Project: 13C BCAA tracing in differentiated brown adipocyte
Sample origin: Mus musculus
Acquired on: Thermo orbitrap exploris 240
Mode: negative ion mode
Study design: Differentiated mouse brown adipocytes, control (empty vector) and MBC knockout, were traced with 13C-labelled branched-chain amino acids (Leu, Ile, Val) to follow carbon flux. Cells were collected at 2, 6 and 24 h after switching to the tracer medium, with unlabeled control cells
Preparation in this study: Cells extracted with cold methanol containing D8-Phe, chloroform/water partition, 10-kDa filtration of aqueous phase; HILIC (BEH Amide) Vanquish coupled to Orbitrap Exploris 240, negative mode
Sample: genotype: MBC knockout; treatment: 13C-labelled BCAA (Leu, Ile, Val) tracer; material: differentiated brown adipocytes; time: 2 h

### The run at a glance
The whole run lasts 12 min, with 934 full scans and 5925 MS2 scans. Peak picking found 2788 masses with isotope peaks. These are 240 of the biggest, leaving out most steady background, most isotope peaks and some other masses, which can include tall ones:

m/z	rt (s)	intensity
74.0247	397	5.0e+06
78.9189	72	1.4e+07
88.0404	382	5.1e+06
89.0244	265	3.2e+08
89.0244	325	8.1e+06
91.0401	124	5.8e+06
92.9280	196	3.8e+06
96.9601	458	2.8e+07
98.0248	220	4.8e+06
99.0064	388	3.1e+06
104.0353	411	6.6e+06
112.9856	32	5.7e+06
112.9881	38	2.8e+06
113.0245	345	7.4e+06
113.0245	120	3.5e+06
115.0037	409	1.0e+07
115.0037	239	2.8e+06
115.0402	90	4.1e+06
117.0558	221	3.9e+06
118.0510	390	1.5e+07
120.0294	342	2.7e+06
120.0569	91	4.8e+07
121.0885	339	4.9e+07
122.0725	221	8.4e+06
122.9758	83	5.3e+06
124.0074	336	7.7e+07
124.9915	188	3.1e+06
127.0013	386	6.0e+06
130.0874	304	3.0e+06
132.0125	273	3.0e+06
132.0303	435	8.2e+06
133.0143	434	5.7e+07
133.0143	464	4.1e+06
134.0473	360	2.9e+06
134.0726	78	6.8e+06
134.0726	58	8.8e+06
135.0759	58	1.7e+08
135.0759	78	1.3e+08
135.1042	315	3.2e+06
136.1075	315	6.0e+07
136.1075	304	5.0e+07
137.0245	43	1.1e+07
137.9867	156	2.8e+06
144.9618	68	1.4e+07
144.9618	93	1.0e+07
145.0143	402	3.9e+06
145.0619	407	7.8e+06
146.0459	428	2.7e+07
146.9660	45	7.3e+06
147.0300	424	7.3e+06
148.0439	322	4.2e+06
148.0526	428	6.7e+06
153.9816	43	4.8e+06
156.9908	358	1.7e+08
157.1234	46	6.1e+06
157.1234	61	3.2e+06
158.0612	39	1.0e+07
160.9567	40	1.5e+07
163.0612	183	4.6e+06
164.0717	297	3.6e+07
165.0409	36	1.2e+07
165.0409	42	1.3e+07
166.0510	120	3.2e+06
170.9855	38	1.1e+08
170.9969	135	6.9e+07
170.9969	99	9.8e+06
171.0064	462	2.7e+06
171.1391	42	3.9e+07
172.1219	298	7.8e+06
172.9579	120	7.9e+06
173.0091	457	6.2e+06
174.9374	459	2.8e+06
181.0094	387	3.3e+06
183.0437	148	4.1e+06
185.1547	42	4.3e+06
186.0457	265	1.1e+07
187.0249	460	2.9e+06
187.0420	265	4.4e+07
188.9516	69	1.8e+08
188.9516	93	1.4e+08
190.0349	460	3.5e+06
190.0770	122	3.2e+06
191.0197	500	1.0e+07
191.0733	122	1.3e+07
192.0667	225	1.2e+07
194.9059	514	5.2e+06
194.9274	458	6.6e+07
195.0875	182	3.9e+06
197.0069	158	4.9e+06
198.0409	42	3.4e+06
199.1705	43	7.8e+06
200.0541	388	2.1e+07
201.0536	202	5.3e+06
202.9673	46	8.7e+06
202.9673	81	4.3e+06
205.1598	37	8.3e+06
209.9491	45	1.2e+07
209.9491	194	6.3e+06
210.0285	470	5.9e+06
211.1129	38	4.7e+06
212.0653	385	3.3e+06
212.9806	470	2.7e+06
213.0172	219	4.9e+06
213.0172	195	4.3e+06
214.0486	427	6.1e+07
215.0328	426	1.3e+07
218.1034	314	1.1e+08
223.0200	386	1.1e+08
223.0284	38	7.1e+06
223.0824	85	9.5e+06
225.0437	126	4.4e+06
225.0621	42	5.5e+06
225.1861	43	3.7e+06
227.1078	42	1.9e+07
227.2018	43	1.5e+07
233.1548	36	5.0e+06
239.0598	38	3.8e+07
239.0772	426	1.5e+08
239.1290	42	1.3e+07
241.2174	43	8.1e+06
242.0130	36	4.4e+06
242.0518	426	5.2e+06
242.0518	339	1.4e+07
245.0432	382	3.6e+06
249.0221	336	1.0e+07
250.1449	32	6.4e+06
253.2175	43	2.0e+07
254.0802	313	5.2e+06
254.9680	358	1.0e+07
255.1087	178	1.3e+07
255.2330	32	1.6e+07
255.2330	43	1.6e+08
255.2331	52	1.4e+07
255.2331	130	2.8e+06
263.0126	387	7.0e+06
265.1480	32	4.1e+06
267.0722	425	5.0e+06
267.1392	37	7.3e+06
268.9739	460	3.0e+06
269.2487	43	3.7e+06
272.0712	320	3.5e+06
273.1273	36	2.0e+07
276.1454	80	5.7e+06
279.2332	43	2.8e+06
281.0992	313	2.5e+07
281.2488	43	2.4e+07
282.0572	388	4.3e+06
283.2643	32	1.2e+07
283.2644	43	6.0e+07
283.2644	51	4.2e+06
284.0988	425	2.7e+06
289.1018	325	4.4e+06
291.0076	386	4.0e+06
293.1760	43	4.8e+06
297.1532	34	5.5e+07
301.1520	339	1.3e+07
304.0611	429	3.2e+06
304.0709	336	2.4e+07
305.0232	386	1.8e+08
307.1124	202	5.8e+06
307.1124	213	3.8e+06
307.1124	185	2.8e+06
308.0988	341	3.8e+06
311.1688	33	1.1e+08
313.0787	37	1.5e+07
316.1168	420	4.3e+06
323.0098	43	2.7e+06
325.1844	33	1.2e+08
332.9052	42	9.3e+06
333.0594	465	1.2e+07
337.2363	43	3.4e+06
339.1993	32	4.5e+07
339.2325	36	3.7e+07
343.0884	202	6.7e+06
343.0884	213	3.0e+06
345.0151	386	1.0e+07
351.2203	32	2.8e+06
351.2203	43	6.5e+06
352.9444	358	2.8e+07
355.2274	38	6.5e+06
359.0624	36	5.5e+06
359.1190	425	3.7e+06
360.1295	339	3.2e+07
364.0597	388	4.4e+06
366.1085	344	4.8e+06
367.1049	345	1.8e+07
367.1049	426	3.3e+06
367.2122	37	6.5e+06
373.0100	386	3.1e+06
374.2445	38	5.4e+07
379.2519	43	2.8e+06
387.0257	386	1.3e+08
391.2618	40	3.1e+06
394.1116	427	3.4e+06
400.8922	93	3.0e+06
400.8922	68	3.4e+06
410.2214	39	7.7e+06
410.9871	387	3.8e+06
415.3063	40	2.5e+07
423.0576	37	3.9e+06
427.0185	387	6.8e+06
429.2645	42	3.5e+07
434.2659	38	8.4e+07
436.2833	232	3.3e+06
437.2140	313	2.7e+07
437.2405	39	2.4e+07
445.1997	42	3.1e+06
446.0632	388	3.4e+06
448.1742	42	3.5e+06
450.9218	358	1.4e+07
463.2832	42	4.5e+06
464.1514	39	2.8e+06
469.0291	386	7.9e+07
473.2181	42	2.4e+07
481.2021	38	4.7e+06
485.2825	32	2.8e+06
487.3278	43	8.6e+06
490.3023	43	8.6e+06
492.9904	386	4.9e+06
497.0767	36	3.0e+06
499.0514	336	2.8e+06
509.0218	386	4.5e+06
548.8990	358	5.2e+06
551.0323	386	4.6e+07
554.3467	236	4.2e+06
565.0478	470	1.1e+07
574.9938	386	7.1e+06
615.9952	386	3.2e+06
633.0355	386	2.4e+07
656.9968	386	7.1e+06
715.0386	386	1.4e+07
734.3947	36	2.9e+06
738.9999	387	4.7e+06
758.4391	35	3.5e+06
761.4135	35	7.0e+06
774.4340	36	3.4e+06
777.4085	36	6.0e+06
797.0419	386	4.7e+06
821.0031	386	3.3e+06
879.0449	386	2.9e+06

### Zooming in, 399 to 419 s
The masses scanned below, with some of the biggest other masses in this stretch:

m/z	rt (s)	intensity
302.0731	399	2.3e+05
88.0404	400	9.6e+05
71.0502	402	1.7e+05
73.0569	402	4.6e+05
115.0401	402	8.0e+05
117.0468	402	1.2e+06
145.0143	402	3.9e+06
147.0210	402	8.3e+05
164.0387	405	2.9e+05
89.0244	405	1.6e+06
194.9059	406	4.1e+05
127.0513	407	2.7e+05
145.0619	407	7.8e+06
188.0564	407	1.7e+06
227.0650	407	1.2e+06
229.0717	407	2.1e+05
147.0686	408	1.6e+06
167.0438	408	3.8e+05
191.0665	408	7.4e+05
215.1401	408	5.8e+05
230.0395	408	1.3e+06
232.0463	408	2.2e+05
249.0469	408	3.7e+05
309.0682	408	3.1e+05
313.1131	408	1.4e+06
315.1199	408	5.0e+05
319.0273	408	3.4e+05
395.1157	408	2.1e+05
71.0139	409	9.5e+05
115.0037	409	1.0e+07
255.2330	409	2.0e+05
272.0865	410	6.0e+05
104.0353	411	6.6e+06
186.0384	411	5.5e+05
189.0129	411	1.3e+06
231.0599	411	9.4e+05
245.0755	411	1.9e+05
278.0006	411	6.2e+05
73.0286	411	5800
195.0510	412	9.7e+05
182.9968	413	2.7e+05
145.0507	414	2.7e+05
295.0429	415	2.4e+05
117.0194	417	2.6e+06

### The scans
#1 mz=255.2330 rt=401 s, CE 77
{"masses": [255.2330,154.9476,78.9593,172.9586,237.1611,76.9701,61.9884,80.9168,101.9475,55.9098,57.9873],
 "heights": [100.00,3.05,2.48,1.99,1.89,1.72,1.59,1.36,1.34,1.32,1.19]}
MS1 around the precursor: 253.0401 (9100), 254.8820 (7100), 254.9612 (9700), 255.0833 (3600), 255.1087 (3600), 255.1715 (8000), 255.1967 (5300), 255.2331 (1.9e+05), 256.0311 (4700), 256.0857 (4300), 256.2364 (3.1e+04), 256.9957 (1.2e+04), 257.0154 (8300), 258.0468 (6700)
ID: Best ion formula, uncertain: C16H31O2-.

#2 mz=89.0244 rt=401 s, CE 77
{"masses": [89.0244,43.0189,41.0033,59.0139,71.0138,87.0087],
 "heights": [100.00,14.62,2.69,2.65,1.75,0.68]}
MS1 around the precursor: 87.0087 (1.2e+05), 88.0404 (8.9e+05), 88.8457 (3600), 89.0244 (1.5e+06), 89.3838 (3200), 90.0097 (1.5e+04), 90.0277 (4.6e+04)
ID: The ion is C3H5O3-.
Peak assignments:
- 89.0244 C3H5O3- (precursor)
- 71.0138 C3H3O2-
- 59.0139 C2H3O2-
- 43.0189 C2H3O-
- 41.0033 C2HO-

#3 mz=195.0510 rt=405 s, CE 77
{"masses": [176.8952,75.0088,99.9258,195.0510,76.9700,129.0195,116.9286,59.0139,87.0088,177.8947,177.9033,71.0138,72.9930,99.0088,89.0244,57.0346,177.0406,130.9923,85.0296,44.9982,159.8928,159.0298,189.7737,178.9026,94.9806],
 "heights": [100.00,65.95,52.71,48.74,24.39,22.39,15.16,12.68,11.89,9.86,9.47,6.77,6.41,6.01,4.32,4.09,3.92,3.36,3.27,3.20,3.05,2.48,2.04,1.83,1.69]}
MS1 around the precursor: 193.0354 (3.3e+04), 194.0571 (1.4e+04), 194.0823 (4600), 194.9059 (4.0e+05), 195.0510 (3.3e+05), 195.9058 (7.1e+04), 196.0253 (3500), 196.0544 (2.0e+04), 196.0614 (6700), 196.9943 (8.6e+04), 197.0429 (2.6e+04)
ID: [M-H]- of C6H12O7; probably Gluconic acid, O=C(O)C(O)C(O)C(O)C(O)CO or a near isomer. The spectrum may be mixed.

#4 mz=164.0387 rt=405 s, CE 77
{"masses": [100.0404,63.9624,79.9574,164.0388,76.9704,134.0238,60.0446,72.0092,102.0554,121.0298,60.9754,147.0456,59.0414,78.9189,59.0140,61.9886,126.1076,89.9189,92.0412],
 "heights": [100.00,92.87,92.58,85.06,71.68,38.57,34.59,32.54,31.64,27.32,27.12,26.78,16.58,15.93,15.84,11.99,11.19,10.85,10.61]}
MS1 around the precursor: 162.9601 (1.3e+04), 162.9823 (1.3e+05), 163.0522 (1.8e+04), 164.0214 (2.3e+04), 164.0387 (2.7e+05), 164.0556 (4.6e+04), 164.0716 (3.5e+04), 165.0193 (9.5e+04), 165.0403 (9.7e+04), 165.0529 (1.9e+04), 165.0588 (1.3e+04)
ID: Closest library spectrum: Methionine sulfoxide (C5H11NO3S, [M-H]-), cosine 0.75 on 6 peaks; too weak to name it. No confident formula. Fragments with one fitting formula: 100.0404 C4H6NO2-, 72.0092 C2H2NO2-, 59.0140 C2H3O2-.

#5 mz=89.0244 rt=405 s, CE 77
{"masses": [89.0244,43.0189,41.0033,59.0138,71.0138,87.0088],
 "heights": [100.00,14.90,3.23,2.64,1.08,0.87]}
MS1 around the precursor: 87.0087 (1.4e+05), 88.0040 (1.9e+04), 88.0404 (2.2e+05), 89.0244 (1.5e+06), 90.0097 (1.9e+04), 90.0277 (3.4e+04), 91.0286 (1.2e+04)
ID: The ion is C3H5O3-.
Peak assignments:
- 89.0244 C3H5O3- (precursor)
- 71.0138 C3H3O2-
- 59.0138 C2H3O2-
- 43.0189 C2H3O-
- 41.0033 C2HO-

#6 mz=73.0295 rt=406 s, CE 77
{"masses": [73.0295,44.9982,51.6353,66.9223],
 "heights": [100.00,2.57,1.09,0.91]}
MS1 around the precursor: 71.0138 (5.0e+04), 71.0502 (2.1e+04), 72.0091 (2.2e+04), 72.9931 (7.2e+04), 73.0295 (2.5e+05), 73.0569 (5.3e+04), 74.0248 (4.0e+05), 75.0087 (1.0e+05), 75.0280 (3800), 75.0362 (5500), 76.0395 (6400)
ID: The ion is C3H5O2-. A better scan would help confirm this.
Peak assignments:
- 73.0295 C3H5O2- (precursor)
- 44.9982 CHO2-
Chance of each structure for C3H6O2 [M-H]-:
- propionate, CCC(=O)O (10%)
- Hydroxyacetone, CC(=O)CO (4%)
- Methyl acetate, COC(C)=O (3%)
- none of these (83%)

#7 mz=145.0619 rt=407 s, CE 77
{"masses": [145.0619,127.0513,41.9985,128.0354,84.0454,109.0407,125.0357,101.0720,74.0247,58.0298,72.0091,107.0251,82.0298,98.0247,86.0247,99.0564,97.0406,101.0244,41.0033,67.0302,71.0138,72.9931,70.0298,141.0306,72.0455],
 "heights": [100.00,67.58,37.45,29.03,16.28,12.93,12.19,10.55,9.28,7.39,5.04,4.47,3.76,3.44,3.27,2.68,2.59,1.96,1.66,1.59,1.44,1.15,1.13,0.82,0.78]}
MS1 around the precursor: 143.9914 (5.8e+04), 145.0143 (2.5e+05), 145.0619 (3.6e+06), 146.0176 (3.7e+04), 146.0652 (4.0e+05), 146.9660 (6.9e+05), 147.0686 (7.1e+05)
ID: [M-H]- of Glutamine (C5H10N2O3); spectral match. N=C(O)CCC(N)C(=O)O The spectrum does not separate it from Ala-gly (CC(N)C(=O)NCC(=O)O). (Organic acids and derivatives / Carboxylic acids and derivatives).
Peak assignments:
- 145.0619 C5H9N2O3- (precursor)
- 128.0354 C5H6NO3-
- 127.0513 C5H7N2O2-
- 109.0407 C5H5N2O-
- 101.0720 C4H9N2O-
- 98.0247 C4H4NO2-
- 84.0454 C4H6NO-
- 74.0247 C2H4NO2-
- 72.0091 C2H2NO2-
- 58.0298 C2H4NO-

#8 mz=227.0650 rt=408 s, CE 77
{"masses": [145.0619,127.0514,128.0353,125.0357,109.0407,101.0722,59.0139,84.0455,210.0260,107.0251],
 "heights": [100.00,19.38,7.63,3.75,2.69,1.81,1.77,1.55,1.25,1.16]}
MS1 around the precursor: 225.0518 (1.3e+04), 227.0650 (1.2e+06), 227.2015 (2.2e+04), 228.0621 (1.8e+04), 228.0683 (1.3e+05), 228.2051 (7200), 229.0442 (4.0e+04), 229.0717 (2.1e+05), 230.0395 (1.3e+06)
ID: Appears at about the same time as scan 7, and the two masses fit one molecule, C5H10N2O3, as [M-H]- there and [M-H+CH3COONa]- here. Going by this scan only: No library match. No confident formula. Fragments with one fitting formula: 145.0619 C5H9N2O3-, 128.0353 C5H6NO3-, 127.0514 C5H7N2O2-.

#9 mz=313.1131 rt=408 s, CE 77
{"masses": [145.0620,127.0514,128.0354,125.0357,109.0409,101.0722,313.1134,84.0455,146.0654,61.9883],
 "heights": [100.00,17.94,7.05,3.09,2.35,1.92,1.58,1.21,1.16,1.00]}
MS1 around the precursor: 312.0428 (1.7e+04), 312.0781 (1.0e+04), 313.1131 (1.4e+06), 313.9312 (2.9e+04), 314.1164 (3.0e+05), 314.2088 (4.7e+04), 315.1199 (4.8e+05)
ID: Comes out with scan 7, and the two masses fit one molecule, C5H10N2O3, as [M-H]- there and [2M+Na-2H]- here. From this scan alone: Best ion formula, uncertain: C12H17N4O6-.
Peak assignments:
- 313.1134 C12H17N4O6- (precursor)
- 145.0620 C5H9N2O3-
- 128.0354 C5H6NO3-
- 127.0514 C5H7N2O2-

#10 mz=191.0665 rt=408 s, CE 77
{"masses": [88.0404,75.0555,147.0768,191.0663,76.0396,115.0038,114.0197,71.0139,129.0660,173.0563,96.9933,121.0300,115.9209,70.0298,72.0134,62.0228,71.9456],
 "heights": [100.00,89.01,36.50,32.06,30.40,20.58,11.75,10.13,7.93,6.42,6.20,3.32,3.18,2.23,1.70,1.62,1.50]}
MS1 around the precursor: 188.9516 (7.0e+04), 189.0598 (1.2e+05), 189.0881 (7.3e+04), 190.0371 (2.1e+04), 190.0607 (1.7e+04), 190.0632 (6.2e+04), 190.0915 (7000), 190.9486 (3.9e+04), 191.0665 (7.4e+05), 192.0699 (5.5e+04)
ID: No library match. No confident formula. Neutral losses: CO2 to 147.0768. Fragments with one fitting formula: 115.0038 C4H3O4-, 114.0197 C4H4NO3-, 88.0404 C3H6NO2-, 71.0139 C3H3O2-.

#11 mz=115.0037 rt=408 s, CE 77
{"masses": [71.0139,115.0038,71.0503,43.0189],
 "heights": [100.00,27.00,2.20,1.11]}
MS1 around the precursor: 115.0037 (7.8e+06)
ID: The ion is C4H3O4-.
Peak assignments:
- 115.0038 C4H3O4- (precursor)
- 71.0139 C3H3O2-

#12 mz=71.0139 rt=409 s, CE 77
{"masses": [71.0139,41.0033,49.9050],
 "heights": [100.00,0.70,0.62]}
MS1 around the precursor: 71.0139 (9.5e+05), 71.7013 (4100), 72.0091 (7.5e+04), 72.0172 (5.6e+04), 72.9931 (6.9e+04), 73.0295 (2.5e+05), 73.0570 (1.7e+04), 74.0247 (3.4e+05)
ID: Appears at about the same time as scan 11, which has this ion among its fragments, so it may be a piece broken off in the ion source. Going by this scan only: The ion is C3H3O2-. A better scan would help confirm this.
Peak assignments:
- 71.0139 C3H3O2- (precursor)
- 41.0033 C2HO-
Chance of each structure for C3H4O2 [M-H]-:
- Acrylic acid, C=CC(=O)O (23%)
- none of these (77%)

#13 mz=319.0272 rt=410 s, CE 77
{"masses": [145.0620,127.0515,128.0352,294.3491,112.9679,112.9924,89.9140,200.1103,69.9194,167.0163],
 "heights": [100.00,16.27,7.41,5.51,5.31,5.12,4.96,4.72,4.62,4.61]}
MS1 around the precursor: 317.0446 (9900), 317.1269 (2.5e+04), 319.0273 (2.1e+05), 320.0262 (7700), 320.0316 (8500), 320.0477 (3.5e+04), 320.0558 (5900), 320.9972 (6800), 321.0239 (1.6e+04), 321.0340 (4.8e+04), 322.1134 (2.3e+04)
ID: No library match. Tentative formulas, best first: C9H12N4O5PS-, score 0.40.

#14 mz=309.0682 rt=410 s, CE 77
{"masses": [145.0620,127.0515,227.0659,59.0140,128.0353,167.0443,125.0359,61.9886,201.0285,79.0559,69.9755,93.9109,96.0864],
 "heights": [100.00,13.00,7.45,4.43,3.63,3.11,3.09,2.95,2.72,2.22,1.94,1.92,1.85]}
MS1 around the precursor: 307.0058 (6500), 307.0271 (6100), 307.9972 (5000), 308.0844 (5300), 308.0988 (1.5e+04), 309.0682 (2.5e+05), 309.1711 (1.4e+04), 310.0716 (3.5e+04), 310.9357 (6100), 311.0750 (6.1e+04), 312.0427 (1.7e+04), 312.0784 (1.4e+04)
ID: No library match. Tentative formulas, best first: C17H10FN2O3-, score 0.46; C10H18N2O5PS-, score 0.22. Fragments with one fitting formula: 127.0515 C5H7N2O2-.

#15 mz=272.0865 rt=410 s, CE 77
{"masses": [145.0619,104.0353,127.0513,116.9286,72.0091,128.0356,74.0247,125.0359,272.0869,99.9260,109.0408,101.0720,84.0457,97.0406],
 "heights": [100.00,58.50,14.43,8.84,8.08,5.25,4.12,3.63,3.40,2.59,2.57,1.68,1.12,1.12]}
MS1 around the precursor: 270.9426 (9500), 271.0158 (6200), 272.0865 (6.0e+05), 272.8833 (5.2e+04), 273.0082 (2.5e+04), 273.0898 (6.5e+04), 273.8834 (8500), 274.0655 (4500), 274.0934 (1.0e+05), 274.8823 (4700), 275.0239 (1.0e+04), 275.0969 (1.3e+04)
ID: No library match. No confident formula. Fragments with one fitting formula: 145.0619 C5H9N2O3-, 128.0356 C5H6NO3-, 127.0513 C5H7N2O2-, 104.0353 C3H6NO3-, 72.0091 C2H2NO2-.

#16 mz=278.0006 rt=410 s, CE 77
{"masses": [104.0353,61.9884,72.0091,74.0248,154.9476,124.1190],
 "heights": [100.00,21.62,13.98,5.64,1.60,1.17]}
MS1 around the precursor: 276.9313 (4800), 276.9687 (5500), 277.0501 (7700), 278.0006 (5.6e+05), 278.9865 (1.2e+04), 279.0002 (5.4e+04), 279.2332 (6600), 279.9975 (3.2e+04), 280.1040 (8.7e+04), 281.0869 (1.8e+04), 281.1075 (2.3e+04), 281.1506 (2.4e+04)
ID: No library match. Tentative formulas, best first: C7H9N3O5PS-, score 0.75. If C7H9N3O5PS-: peaks explained: 74.0248 C2H4NO2-, 72.0091 C2H2NO2-.

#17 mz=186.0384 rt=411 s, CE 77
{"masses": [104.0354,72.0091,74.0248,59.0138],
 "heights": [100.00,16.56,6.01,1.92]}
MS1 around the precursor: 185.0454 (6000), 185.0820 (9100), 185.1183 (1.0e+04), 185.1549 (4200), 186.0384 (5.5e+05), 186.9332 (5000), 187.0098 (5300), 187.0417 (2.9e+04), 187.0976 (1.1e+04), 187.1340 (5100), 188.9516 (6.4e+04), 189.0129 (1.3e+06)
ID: [M-H+HCOONa]- of C4H9NO3, probably threonine, CC(O)C(N)C(=O)O. Another ion of the same compound would help confirm this.
Peak assignments:
- 104.0354 C3H6NO3-
- 74.0248 C2H4NO2- glycinate
- 72.0091 C2H2NO2-

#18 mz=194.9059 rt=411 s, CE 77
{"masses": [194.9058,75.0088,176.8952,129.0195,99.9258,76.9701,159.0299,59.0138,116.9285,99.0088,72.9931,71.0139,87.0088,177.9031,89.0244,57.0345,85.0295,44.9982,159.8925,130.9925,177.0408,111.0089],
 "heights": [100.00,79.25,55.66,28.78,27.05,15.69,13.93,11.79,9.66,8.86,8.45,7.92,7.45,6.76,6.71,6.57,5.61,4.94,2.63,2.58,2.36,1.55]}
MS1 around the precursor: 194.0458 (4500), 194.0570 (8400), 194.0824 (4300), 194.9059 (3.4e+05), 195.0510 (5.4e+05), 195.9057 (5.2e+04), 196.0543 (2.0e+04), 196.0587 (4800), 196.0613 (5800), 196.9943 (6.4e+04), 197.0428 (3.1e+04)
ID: Reads as inorganic or metal-containing ion. A better scan would help confirm this. The spectrum may be mixed.

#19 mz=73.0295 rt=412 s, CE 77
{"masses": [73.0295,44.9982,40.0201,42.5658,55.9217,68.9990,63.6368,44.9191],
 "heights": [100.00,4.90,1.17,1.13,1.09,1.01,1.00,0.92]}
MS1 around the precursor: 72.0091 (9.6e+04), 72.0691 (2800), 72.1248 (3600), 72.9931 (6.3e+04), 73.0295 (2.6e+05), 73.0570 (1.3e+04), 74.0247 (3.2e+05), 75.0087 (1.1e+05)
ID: The ion is C3H5O2-.

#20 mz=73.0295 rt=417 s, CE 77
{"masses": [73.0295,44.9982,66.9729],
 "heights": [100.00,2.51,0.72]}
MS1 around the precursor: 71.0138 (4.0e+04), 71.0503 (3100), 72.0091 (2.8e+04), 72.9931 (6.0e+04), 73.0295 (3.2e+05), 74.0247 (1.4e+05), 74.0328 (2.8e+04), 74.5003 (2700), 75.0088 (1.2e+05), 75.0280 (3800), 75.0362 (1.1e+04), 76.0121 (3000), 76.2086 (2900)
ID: The ion is C3H5O2-. A better scan would help confirm this.
Peak assignments:
- 73.0295 C3H5O2- (precursor)
- 44.9982 CHO2-
Chance of each structure:
- propionate, CCC(=O)O as [M-H]- (11%)
- Hydroxyacetone, CC(=O)CO as [M-H]- (5%)
- Methyl acetate, COC(C)=O as [M-H]- (3%)
- Glycerol, OCC(O)CO as [M-H-H2O]- (3%)
- none of these (78%)

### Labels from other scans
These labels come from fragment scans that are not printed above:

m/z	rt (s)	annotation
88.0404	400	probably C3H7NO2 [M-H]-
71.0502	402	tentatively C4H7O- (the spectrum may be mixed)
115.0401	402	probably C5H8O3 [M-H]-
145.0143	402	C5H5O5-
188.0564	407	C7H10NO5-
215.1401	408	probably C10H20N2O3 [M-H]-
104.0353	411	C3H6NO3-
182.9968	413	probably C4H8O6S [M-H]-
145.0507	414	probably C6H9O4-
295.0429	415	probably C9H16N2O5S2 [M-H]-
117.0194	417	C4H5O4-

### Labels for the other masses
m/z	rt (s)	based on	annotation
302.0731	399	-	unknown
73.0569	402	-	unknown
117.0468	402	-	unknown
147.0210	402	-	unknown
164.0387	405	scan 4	unknown
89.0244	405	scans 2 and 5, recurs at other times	C3H5O3- (perhaps background, or a peak's tail)
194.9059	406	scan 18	probably an inorganic or metal-containing ion
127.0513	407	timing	probably [M-H-H2O]- of the molecule that gives 145.0619 (putatively Glutamine or an isomer)
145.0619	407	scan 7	putatively Glutamine or an isomer, C5H10N2O3 [M-H]-
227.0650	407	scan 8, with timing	probably [M-H+CH3COONa]- of the molecule that gives 145.0619 (putatively Glutamine or an isomer)
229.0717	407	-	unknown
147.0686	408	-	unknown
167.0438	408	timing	probably [M+Na-2H]- of the molecule that gives 145.0619 (putatively Glutamine or an isomer)
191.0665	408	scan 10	unknown
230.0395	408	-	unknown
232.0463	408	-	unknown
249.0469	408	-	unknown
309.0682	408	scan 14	unknown
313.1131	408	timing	probably [2M+Na-2H]- of the molecule that gives 145.0619 (putatively Glutamine or an isomer)
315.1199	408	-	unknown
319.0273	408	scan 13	unknown
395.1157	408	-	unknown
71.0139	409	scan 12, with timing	C3H3O2-, probably an in-source fragment of the molecule that gives 115.0037 (C4H3O4-)
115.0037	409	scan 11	C4H3O4-
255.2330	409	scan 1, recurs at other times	tentatively C16H31O2- (perhaps background, or a peak's tail)
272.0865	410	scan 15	unknown
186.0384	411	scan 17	likely threonine, C4H9NO3 [M-H+HCOONa]-
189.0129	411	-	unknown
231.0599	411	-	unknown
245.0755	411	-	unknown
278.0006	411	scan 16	unknown
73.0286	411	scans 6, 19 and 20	probably C3H5O2-
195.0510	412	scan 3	likely Gluconic acid or an isomer, C6H12O7 [M-H]- (the spectrum may be mixed)

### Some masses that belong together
- At 407 s, 5 masses probably come from one molecule, putatively Glutamine or an isomer (C5H10N2O3): 145.0619 [M-H]-, 167.0438 [M+Na-2H]-, 227.0650 [M-H+CH3COONa]-, 127.0513 [M-H-H2O]- and 313.1131 [2M+Na-2H]-.